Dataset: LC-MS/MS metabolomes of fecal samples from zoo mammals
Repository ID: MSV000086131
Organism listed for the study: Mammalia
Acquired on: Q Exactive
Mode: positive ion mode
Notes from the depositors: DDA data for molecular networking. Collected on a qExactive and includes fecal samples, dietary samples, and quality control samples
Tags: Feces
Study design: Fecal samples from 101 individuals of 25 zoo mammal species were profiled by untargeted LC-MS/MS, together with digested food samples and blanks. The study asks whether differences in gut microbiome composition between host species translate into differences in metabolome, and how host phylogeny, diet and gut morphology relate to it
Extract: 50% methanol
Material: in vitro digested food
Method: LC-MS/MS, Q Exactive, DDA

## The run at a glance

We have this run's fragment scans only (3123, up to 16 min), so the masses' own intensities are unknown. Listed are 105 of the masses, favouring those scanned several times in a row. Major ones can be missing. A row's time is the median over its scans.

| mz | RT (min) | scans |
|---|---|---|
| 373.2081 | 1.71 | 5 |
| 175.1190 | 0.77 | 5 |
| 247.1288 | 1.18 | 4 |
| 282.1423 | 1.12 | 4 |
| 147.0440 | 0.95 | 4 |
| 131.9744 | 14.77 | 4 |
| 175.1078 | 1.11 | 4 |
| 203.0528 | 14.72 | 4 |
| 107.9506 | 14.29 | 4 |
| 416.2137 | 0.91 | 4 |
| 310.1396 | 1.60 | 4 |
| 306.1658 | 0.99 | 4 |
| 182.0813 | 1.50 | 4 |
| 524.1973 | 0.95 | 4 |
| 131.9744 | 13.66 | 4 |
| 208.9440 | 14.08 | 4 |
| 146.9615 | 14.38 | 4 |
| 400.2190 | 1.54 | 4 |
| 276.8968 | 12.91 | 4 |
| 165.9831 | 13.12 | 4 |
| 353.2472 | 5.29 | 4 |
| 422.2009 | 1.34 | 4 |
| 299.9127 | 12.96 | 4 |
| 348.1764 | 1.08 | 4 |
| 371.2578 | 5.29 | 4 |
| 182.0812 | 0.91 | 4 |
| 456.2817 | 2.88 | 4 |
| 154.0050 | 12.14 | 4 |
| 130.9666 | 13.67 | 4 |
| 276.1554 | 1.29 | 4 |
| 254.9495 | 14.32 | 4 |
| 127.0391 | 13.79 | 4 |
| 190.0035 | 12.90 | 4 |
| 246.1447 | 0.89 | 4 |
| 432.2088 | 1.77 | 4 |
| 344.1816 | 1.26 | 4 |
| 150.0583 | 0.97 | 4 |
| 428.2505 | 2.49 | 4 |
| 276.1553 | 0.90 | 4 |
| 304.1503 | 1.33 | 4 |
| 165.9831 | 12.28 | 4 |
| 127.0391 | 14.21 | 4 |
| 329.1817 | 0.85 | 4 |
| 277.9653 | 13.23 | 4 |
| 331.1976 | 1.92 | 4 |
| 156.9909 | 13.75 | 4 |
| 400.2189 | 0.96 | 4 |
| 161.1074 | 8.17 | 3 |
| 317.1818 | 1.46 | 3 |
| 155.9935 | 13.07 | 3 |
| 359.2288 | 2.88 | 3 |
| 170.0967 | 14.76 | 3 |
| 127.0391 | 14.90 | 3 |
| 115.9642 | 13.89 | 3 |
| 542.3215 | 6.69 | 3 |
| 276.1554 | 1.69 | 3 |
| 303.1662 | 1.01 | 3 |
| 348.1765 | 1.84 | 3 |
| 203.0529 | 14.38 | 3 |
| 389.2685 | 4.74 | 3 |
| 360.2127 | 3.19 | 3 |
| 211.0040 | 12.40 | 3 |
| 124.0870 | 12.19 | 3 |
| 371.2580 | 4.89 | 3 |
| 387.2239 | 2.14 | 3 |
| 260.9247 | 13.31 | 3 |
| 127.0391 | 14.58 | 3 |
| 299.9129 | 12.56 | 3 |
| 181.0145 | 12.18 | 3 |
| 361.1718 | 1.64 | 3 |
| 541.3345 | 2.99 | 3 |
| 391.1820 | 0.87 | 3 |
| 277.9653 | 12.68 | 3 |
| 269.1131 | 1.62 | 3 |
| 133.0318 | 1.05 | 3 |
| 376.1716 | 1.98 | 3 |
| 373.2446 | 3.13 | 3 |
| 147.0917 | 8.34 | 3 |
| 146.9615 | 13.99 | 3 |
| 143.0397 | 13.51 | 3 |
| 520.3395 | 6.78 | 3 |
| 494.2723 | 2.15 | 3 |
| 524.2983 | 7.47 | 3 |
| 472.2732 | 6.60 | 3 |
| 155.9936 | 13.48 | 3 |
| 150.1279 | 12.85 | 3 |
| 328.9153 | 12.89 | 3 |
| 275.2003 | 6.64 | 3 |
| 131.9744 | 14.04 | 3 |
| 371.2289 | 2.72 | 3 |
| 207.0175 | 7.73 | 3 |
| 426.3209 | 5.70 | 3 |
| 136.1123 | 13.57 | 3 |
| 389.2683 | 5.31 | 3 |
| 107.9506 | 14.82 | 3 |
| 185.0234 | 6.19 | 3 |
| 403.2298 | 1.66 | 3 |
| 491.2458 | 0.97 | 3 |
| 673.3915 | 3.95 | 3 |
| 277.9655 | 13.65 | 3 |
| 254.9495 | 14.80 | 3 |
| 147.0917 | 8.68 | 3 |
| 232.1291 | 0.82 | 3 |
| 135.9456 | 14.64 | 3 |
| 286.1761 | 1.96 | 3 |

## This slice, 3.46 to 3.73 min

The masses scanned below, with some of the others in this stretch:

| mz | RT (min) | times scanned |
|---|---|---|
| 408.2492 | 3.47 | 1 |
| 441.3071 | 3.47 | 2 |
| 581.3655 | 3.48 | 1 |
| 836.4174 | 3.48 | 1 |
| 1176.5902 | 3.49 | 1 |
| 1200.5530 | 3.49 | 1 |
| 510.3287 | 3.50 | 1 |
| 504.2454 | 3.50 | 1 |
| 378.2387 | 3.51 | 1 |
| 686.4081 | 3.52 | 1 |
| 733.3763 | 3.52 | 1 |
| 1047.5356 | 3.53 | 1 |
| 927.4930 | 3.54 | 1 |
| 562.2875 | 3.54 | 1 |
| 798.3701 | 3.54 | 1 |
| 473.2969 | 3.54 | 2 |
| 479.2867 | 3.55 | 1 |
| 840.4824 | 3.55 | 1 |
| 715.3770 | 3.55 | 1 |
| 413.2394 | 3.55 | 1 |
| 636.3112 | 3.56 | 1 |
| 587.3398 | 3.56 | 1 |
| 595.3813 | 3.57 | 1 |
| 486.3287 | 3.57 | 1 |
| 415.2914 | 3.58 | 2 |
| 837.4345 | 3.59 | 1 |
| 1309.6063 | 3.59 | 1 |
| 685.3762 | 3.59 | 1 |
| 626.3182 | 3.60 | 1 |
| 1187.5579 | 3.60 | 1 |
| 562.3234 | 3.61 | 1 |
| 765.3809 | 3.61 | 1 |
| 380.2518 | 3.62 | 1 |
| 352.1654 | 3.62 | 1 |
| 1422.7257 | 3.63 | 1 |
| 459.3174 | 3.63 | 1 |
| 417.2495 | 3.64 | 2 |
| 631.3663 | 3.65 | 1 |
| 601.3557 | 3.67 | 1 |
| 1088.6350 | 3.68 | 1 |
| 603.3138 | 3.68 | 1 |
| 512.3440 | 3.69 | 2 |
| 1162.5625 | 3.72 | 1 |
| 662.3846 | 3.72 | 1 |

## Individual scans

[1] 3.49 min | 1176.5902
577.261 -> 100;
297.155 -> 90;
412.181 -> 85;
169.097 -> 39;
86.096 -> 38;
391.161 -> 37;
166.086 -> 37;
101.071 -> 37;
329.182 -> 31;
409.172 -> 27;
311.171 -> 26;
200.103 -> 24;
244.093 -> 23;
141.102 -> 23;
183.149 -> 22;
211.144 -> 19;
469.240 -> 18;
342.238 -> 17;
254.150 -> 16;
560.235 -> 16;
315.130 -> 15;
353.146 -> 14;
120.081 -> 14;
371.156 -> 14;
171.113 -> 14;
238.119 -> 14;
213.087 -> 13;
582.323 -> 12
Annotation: Small ions: 171.113 C8H15N2O2+, 169.097 C8H13N2O2+, 166.086 C9H12NO2+, 141.102 C7H13N2O+, 120.081 C8H10N+, 101.071 C4H9N2O+, 86.096 C5H12N+. Possible markers: 86.096 (leucine or isoleucine immonium).

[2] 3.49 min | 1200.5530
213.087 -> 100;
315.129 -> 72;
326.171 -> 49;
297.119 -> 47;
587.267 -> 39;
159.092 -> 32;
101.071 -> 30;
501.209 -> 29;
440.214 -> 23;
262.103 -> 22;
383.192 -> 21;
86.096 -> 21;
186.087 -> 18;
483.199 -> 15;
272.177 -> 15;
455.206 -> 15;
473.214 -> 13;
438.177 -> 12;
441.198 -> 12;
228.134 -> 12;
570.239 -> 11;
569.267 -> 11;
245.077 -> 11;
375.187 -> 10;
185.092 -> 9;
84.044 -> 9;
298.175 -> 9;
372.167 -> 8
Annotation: Small ions: 159.092 C10H11N2+, 101.071 C4H9N2O+, 86.096 C5H12N+, 84.044 C4H6NO+. Possible markers: 159.092 (tryptophan immonium), 86.096 (leucine or isoleucine immonium).

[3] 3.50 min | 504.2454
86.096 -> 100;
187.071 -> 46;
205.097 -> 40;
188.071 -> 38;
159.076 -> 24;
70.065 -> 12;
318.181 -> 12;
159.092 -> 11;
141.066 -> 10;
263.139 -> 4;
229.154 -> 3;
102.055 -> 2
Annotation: Ion C24H34N5O7+, likely [M+H]+ of C24H33N5O7; structure open. Estimated probability 0.84.
Peak assignments:
- 70.065 C4H8N+
- 86.096 C5H12N+
- 141.066 C6H9N2O2+
- 159.076 C6H11N2O3+
- 159.092 C10H11N2+
- 187.071 C7H11N2O4+
- 188.071 C11H10NO2+
- 205.097 C11H13N2O2+
- 263.139 C14H19N2O3+
- 318.181 C17H24N3O3+ (C7H10N2O4 lost)

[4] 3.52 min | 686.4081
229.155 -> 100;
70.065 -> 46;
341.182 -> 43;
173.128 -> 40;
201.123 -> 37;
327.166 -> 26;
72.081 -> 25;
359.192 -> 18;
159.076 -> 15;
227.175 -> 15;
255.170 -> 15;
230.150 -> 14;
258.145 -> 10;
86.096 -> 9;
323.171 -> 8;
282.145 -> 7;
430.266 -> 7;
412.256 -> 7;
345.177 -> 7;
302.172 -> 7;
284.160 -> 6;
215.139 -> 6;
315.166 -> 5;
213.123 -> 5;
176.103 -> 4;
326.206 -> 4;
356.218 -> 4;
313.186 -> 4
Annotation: Best ion formula, uncertain: C31H56N7O10+. This spectrum alone may not be enough to confirm it. Estimated probability 0.60.
Peak assignments:
- 70.065 C4H8N+
- 72.081 C4H10N+
- 86.096 C5H12N+
- 159.076 C6H11N2O3+
- 173.128 C8H17N2O2+
- 176.103 C6H14N3O3+
- 201.123 C9H17N2O3+
- 213.123 C10H17N2O3+
- 215.139 C10H19N2O3+
- 227.175 C12H23N2O2+
- 229.155 C11H21N2O3+
- 230.150 C10H20N3O3+
- 255.170 C13H23N2O3+
- 258.145 C11H20N3O4+
- 282.145 C13H20N3O4+
- 284.160 C13H22N3O4+
- 323.171 C15H23N4O4+
- 326.206 C16H28N3O4+
- 327.166 C14H23N4O5+
- 341.182 C15H25N4O5+
- 345.177 C14H25N4O6+
- 356.218 C17H30N3O5+
- 359.192 C15H27N4O6+
- 412.256 C19H34N5O5+
- 430.266 C19H36N5O6+

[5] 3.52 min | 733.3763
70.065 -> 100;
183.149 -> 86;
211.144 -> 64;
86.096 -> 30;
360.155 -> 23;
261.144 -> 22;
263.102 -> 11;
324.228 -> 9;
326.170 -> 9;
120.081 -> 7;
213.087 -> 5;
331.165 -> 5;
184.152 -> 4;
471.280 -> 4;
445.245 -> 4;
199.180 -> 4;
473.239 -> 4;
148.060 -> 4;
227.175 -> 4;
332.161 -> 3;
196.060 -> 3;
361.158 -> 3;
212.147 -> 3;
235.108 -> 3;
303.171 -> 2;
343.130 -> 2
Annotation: Ion C35H53N6O11+, likely [M+H]+ of C35H52N6O11; structure open. Estimated probability 0.72.
Peak assignments:
- 70.065 C4H8N+
- 86.096 C5H12N+
- 120.081 C8H10N+
- 183.149 C10H19N2O+
- 211.144 C11H19N2O2+
- 213.087 C9H13N2O4+
- 261.144 C11H21N2O5+
- 263.102 C13H15N2O4+
- 324.228 C17H30N3O3+
- 326.170 C15H24N3O5+
- 331.165 C18H23N2O4+
- 360.155 C18H22N3O5+
- 445.245 C23H33N4O5+

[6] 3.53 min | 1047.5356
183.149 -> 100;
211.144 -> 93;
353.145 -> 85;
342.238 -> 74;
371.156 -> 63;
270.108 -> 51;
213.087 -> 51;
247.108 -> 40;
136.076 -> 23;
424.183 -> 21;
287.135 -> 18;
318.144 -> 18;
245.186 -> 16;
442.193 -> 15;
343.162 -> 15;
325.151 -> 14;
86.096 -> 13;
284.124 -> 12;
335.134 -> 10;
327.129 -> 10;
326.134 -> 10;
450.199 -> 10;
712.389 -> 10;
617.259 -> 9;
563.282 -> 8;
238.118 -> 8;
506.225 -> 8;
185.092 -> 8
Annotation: Small ions: 136.076 C8H10NO+, 86.096 C5H12N+. Possible markers: 136.076 (tyrosine immonium).

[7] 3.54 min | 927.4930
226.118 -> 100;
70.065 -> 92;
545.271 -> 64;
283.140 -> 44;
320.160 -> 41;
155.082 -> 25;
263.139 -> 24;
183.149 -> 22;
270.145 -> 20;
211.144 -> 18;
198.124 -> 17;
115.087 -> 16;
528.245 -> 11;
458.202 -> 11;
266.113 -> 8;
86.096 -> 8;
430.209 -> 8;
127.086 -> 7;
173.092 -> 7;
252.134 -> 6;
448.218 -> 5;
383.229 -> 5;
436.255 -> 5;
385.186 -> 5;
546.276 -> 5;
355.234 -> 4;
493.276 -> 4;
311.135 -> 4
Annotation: Best ion formula, uncertain: C44H67N10O12+. Estimated probability 0.53.
Peak assignments:
- 70.065 C4H8N+
- 86.096 C5H12N+
- 115.087 C5H11N2O+
- 127.086 C6H11N2O+
- 155.082 C7H11N2O2+
- 173.092 C7H13N2O3+
- 183.149 C10H19N2O+
- 198.124 C9H16N3O2+
- 211.144 C11H19N2O2+
- 226.118 C10H16N3O3+
- 252.134 C12H18N3O3+
- 263.139 C14H19N2O3+
- 266.113 C12H16N3O4+
- 270.145 C12H20N3O4+
- 283.140 C12H19N4O4+
- 311.135 C13H19N4O5+
- 320.160 C16H22N3O4+

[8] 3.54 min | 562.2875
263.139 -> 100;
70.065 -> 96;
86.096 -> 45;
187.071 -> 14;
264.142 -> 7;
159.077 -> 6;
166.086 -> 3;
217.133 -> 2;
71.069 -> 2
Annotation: Best ion formula, uncertain: C27H40N5O8+. Estimated probability 0.65.
Chance of each structure for C27H39N5O8 [M+H]+:
- CC(C)CC(NC(=O)C(CC(=O)O)NC(=O)C(C)N)C(=O)N1CCCC1C(=O)NC(Cc1ccccc1)C(=O)O: 9%
- CC(C)CC(NC(=O)C(C)NC(=O)C(N)CC(=O)O)C(=O)N1CCCC1C(=O)NC(Cc1ccccc1)C(=O)O (in silico): 6%
- CCC(C)C(NC(=O)CNC(=O)C(N)CCC(=O)O)C(=O)N1CCCC1C(=O)NC(Cc1ccccc1)C(=O)O (in silico): 3%
- none of these: 82%
Peak assignments:
- 70.065 C4H8N+
- 86.096 C5H12N+
- 159.077 C6H11N2O3+
- 187.071 C7H11N2O4+
- 263.139 C14H19N2O3+

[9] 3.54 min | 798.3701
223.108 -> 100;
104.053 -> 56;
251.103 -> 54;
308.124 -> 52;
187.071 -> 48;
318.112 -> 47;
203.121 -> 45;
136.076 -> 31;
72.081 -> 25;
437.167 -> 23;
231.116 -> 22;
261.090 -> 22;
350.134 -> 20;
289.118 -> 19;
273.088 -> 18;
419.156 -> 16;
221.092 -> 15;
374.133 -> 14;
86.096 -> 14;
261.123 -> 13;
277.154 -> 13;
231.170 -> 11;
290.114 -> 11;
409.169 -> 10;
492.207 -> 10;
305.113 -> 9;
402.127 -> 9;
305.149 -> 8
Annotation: Small ions: 136.076 C8H10NO+, 86.096 C5H12N+, 72.081 C4H10N+. Possible markers: 136.076 (tyrosine immonium).

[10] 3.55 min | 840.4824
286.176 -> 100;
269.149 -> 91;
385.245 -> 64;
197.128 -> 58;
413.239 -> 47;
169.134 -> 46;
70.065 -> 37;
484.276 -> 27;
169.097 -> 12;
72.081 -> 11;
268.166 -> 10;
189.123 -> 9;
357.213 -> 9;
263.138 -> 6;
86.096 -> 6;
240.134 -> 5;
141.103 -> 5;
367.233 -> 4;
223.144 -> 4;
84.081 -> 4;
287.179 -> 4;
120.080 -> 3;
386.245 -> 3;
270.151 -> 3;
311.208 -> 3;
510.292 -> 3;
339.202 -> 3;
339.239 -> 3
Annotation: Best ion formula, uncertain: C38H66N9O12+. Estimated probability 0.53.
Peak assignments:
- 70.065 C4H8N+
- 72.081 C4H10N+
- 86.096 C5H12N+
- 141.103 C7H13N2O+
- 169.097 C8H13N2O2+
- 169.134 C9H17N2O+
- 189.123 C8H17N2O3+
- 197.128 C10H17N2O2+
- 240.134 C11H18N3O3+
- 263.138 C14H19N2O3+
- 268.166 C13H22N3O3+
- 269.149 C13H21N2O4+
- 286.176 C13H24N3O4+
- 385.245 C18H33N4O5+
- 413.239 C19H33N4O6+

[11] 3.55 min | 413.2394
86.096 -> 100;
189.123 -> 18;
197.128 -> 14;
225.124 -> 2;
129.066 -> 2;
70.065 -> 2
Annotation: Formula candidates: C19H33N4O6+, score 0.80. If right, neutral C19H32N4O6, [M+H]+. If C19H33N4O6+: fragment formulas: 197.128 C10H17N2O2+, 189.123 C8H17N2O3+, 86.096 C5H12N+.

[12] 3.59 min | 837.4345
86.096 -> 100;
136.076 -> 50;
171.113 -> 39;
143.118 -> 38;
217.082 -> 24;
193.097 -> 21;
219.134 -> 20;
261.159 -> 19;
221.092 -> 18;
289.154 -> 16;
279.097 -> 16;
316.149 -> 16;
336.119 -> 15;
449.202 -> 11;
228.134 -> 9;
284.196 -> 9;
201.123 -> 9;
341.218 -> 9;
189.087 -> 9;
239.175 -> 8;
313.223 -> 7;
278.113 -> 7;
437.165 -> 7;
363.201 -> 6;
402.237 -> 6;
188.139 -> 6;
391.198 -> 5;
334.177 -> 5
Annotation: Best ion formula, uncertain: C38H61N8O13+. Estimated probability 0.53.
Peak assignments:
- 86.096 C5H12N+
- 136.076 C8H10NO+
- 143.118 C7H15N2O+
- 171.113 C8H15N2O2+
- 188.139 C8H18N3O2+
- 189.087 C7H13N2O4+
- 193.097 C10H13N2O2+
- 201.123 C9H17N2O3+
- 217.082 C8H13N2O5+
- 219.134 C9H19N2O4+
- 221.092 C11H13N2O3+
- 228.134 C10H18N3O3+
- 239.175 C13H23N2O2+
- 261.159 C15H21N2O2+
- 278.113 C13H16N3O4+
- 279.097 C13H15N2O5+
- 284.196 C14H26N3O3+
- 289.154 C16H21N2O3+
- 313.223 C15H29N4O3+
- 336.119 C15H18N3O6+
- 341.218 C16H29N4O4+
- 363.201 C17H31O8+

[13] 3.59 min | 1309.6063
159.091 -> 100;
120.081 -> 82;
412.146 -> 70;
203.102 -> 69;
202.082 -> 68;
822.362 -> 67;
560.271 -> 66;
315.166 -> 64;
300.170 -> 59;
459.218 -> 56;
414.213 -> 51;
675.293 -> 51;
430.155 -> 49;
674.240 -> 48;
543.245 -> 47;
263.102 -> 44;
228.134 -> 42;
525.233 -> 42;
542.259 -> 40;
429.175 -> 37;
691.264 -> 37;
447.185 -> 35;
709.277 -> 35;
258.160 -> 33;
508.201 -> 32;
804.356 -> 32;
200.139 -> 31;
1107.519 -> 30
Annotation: Small ions: 159.091 C10H11N2+, 120.081 C8H10N+. Possible markers: 159.091 (tryptophan immonium), 120.081 (phenylalanine immonium).

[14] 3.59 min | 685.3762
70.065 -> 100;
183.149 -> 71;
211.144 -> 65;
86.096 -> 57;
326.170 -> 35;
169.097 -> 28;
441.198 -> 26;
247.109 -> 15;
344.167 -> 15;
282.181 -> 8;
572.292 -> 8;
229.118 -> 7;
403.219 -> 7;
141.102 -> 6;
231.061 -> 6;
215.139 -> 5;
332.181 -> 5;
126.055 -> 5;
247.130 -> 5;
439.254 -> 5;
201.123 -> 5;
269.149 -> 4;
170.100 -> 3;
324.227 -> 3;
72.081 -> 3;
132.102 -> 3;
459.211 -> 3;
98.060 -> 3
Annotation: Best ion formula, uncertain: C31H53N6O11+. Estimated probability 0.57.
Chance of each structure for C31H52N6O11 [M+H]+:
- CCC(C)C(NC(=O)C1CCCN1C(=O)C(CCC(=O)O)NC(=O)C(N)C(C)C)C(=O)NC(CC(=O)O)C(=O)NC(CC(C)C)C(=O)O (in silico): 11%
- none of these: 89%
Peak assignments:
- 70.065 C4H8N+
- 86.096 C5H12N+
- 126.055 C6H8NO2+
- 141.102 C7H13N2O+
- 169.097 C8H13N2O2+
- 183.149 C10H19N2O+
- 201.123 C9H17N2O3+
- 211.144 C11H19N2O2+
- 215.139 C10H19N2O3+
- 229.118 C10H17N2O4+
- 231.061 C8H11N2O6+
- 247.109 C13H15N2O3+
- 247.130 C11H15N6O+
- 282.181 C14H24N3O3+
- 326.170 C15H24N3O5+
- 332.181 C14H26N3O6+
- 344.167 C11H26N3O9+
- 403.219 C17H31N4O7+
- 441.198 C19H29N4O8+
- 572.292 C25H42N5O10+ (C6H11NO lost)

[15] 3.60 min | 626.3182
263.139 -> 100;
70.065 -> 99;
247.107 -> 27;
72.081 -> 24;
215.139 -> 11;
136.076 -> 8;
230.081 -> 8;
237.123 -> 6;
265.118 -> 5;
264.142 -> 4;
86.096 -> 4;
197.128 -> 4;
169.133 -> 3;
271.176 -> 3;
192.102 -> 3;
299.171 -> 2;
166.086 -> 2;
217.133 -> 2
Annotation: Best ion formula, uncertain: C32H44N5O8+. Estimated probability 0.80.
Peak assignments:
- 70.065 C4H8N+
- 72.081 C4H10N+
- 86.096 C5H12N+
- 136.076 C8H10NO+
- 197.128 C10H17N2O2+
- 215.139 C10H19N2O3+
- 230.081 C13H12NO3+
- 237.123 C12H17N2O3+
- 247.107 C13H15N2O3+
- 263.139 C14H19N2O3+
- 265.118 C13H17N2O4+

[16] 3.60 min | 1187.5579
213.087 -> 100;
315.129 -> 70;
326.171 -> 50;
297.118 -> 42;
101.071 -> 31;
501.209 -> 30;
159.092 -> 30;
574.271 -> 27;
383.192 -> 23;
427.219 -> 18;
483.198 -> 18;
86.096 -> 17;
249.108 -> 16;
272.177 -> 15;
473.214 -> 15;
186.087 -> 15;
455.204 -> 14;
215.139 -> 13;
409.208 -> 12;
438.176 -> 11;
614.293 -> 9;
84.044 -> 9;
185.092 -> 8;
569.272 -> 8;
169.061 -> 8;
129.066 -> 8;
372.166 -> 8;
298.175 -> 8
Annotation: Small ions: 169.061 C7H9N2O3+, 159.092 C10H11N2+, 129.066 C5H9N2O2+, 101.071 C4H9N2O+, 86.096 C5H12N+, 84.044 C4H6NO+. Possible markers: 159.092 (tryptophan immonium), 86.096 (leucine or isoleucine immonium).

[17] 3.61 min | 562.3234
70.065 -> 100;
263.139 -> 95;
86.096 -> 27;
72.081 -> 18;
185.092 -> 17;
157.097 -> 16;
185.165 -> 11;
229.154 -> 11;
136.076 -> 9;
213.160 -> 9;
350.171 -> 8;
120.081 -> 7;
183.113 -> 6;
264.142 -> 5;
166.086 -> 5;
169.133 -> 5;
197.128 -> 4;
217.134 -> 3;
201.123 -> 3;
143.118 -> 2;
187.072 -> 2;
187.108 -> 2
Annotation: Ion C28H44N5O7+, likely [M+H]+ of C28H43N5O7; structure open. Estimated probability 0.80.
Chance of each structure for C28H43N5O7 [M+H]+:
- CC(C)CC(N)C(=O)NC(C(=O)NC(CO)C(=O)N1CCCC1C(=O)NC(Cc1ccccc1)C(=O)O)C(C)C (in silico): 11%
- CCC(C)C(NC(=O)C(CO)NC(=O)C1CCCN1C(=O)C(Cc1ccccc1)NC(=O)C(N)C(C)C)C(=O)O: 10%
- none of these: 79%
Peak assignments:
- 70.065 C4H8N+
- 72.081 C4H10N+
- 86.096 C5H12N+
- 120.081 C8H10N+
- 136.076 C8H10NO+
- 157.097 C7H13N2O2+
- 166.086 C9H12NO2+
- 169.133 C9H17N2O+
- 183.113 C9H15N2O2+
- 185.092 C8H13N2O3+
- 185.165 C10H21N2O+
- 213.160 C11H21N2O2+
- 229.154 C11H21N2O3+
- 263.139 C14H19N2O3+
- 350.171 C17H24N3O5+

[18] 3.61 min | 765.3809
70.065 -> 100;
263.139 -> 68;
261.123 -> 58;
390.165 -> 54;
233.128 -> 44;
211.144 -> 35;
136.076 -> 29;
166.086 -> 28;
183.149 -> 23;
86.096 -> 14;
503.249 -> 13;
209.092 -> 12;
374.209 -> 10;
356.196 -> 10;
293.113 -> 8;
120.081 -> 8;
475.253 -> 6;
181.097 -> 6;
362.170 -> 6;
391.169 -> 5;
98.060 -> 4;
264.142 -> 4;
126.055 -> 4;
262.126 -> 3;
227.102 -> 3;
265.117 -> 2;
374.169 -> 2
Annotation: Best ion formula, uncertain: C39H53N6O10+. Estimated probability 0.80.
Peak assignments:
- 70.065 C4H8N+
- 86.096 C5H12N+
- 98.060 C5H8NO+
- 120.081 C8H10N+
- 136.076 C8H10NO+
- 166.086 C9H12NO2+
- 181.097 C9H13N2O2+
- 183.149 C10H19N2O+
- 209.092 C10H13N2O3+
- 211.144 C11H19N2O2+
- 233.128 C13H17N2O2+
- 261.123 C14H17N2O3+
- 263.139 C14H19N2O3+
- 293.113 C14H17N2O5+
- 356.196 C20H26N3O3+
- 362.170 C18H24N3O5+
- 374.209 C22H30O5+•
- 390.165 C19H24N3O6+
- 475.253 C23H39O10+
- 503.249 C25H35N4O7+

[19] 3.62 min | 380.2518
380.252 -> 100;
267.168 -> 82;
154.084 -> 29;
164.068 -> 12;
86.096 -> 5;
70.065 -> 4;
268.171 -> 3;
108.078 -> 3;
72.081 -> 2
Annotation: Ion C18H35N3NaO4+, likely [M+Na]+ of C18H35N3O4; structure open. Estimated probability 0.89.
Peak assignments:
- 70.065 C4H8N+
- 86.096 C5H12N+
- 154.084 C6H13NNaO2+
- 164.068 C7H11NNaO2+
- 267.168 C12H24N2NaO3+ (C6H11NO lost)
- 380.252 precursor

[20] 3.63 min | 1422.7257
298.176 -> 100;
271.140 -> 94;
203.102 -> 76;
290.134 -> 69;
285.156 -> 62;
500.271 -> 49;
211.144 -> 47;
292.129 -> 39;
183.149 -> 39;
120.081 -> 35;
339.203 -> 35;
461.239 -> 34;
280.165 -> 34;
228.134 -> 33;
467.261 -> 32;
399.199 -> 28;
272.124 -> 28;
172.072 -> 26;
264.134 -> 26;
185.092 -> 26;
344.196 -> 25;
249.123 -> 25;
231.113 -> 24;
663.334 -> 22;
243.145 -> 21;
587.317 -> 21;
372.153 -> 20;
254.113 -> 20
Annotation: Small ions: 172.072 C6H10N3O3+, 120.081 C8H10N+. Possible markers: 120.081 (phenylalanine immonium).

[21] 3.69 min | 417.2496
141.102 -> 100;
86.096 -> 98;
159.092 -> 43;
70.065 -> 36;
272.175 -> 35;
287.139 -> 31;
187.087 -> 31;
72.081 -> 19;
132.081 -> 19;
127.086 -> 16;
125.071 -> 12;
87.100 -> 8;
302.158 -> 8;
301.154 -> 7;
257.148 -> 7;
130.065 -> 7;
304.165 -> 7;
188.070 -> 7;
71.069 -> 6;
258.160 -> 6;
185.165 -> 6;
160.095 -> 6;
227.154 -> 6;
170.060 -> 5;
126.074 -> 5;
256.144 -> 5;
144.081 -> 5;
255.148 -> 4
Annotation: [M+H]+ of C22H32N4O4; a weak lead is CC(C)CC(N)C(=O)NC(Cc1c[nH]c2ccccc12)C(=O)NC(C(=O)O)C(C)C or something close to it. Estimated probability 0.52.
Chance of each structure for C22H32N4O4 [M+H]+:
- CC(C)CC(N)C(=O)NC(Cc1c[nH]c2ccccc12)C(=O)NC(C(=O)O)C(C)C: 28%
- CCC(C)C(N)C(=O)NC(Cc1c[nH]c2ccccc12)C(=O)NC(C(=O)O)C(C)C: 9%
- none of these: 63%
Peak assignments:
- 70.065 C4H8N+
- 72.081 C4H10N+
- 86.096 C5H12N+
- 125.071 C6H9N2O+
- 127.086 C6H11N2O+
- 130.065 C9H8N+
- 132.081 C9H10N+
- 141.102 C7H13N2O+
- 144.081 C10H10N+
- 159.092 C10H11N2+
- 170.060 C11H8NO+
- 185.165 C10H21N2O+
- 187.087 C11H11N2O+
- 188.070 C11H10NO2+
- 227.154 C15H19N2+ (C7H14N2O4 lost)
- 255.148 C16H19N2O+ (C6H14N2O3 lost)
- 256.144 C15H18N3O+ (C7H15NO3 lost)
- 258.160 C15H20N3O+ (C7H13NO3 lost)
- 272.175 C16H22N3O+ (C6H11NO3 lost)
- 287.139 C16H19N2O3+ (C6H14N2O lost)
- 301.154 C17H21N2O3+ (C5H12N2O lost)
- 304.165 C16H22N3O3+ (C6H11NO lost)

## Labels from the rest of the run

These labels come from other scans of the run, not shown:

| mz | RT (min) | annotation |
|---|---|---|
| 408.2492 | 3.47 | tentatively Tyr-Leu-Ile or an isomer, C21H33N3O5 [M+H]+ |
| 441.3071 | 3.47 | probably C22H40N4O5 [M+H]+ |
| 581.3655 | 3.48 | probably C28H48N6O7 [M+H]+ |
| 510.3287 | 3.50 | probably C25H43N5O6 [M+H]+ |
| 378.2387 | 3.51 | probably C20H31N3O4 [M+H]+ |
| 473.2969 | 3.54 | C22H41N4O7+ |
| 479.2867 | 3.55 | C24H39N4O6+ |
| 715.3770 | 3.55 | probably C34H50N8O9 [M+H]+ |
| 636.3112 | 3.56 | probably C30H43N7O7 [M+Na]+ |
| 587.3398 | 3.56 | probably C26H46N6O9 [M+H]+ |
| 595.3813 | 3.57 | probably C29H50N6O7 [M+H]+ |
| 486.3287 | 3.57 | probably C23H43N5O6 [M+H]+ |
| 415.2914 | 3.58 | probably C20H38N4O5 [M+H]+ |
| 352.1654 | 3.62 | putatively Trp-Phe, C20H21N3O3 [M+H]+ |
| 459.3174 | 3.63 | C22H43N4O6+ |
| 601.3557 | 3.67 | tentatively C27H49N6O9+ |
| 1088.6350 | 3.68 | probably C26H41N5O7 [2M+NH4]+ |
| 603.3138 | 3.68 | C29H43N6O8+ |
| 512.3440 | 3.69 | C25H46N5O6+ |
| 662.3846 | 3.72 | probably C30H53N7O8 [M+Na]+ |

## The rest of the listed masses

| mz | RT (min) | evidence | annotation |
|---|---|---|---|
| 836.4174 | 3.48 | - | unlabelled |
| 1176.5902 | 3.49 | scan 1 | unlabelled |
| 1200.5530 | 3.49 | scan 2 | unlabelled |
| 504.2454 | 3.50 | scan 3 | probably C24H33N5O7 [M+H]+ |
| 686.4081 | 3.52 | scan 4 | tentatively C31H56N7O10+ |
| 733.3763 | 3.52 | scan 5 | probably C35H52N6O11 [M+H]+ |
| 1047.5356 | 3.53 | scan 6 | unlabelled |
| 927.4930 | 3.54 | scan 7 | tentatively C44H67N10O12+ |
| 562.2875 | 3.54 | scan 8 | tentatively C27H40N5O8+ |
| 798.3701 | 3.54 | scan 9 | unlabelled |
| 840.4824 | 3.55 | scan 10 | tentatively C38H66N9O12+ |
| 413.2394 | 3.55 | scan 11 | unlabelled |
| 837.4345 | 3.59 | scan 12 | tentatively C38H61N8O13+ |
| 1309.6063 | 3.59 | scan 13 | unlabelled |
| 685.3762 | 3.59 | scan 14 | tentatively C31H53N6O11+ |
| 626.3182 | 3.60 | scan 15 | tentatively C32H44N5O8+ |
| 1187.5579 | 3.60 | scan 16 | unlabelled |
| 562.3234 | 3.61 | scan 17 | probably C28H43N5O7 [M+H]+ |
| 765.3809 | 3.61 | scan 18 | tentatively C39H53N6O10+ |
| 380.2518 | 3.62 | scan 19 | probably C18H35N3O4 [M+Na]+ |
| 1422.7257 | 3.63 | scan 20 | unlabelled |
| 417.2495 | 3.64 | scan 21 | tentatively CC(C)CC(N)C(=O)NC(Cc1c[nH]c2ccccc12)C(=O)NC(C(=O)O)C(C)C or an isomer, C22H32N4O4 [M+H]+ |
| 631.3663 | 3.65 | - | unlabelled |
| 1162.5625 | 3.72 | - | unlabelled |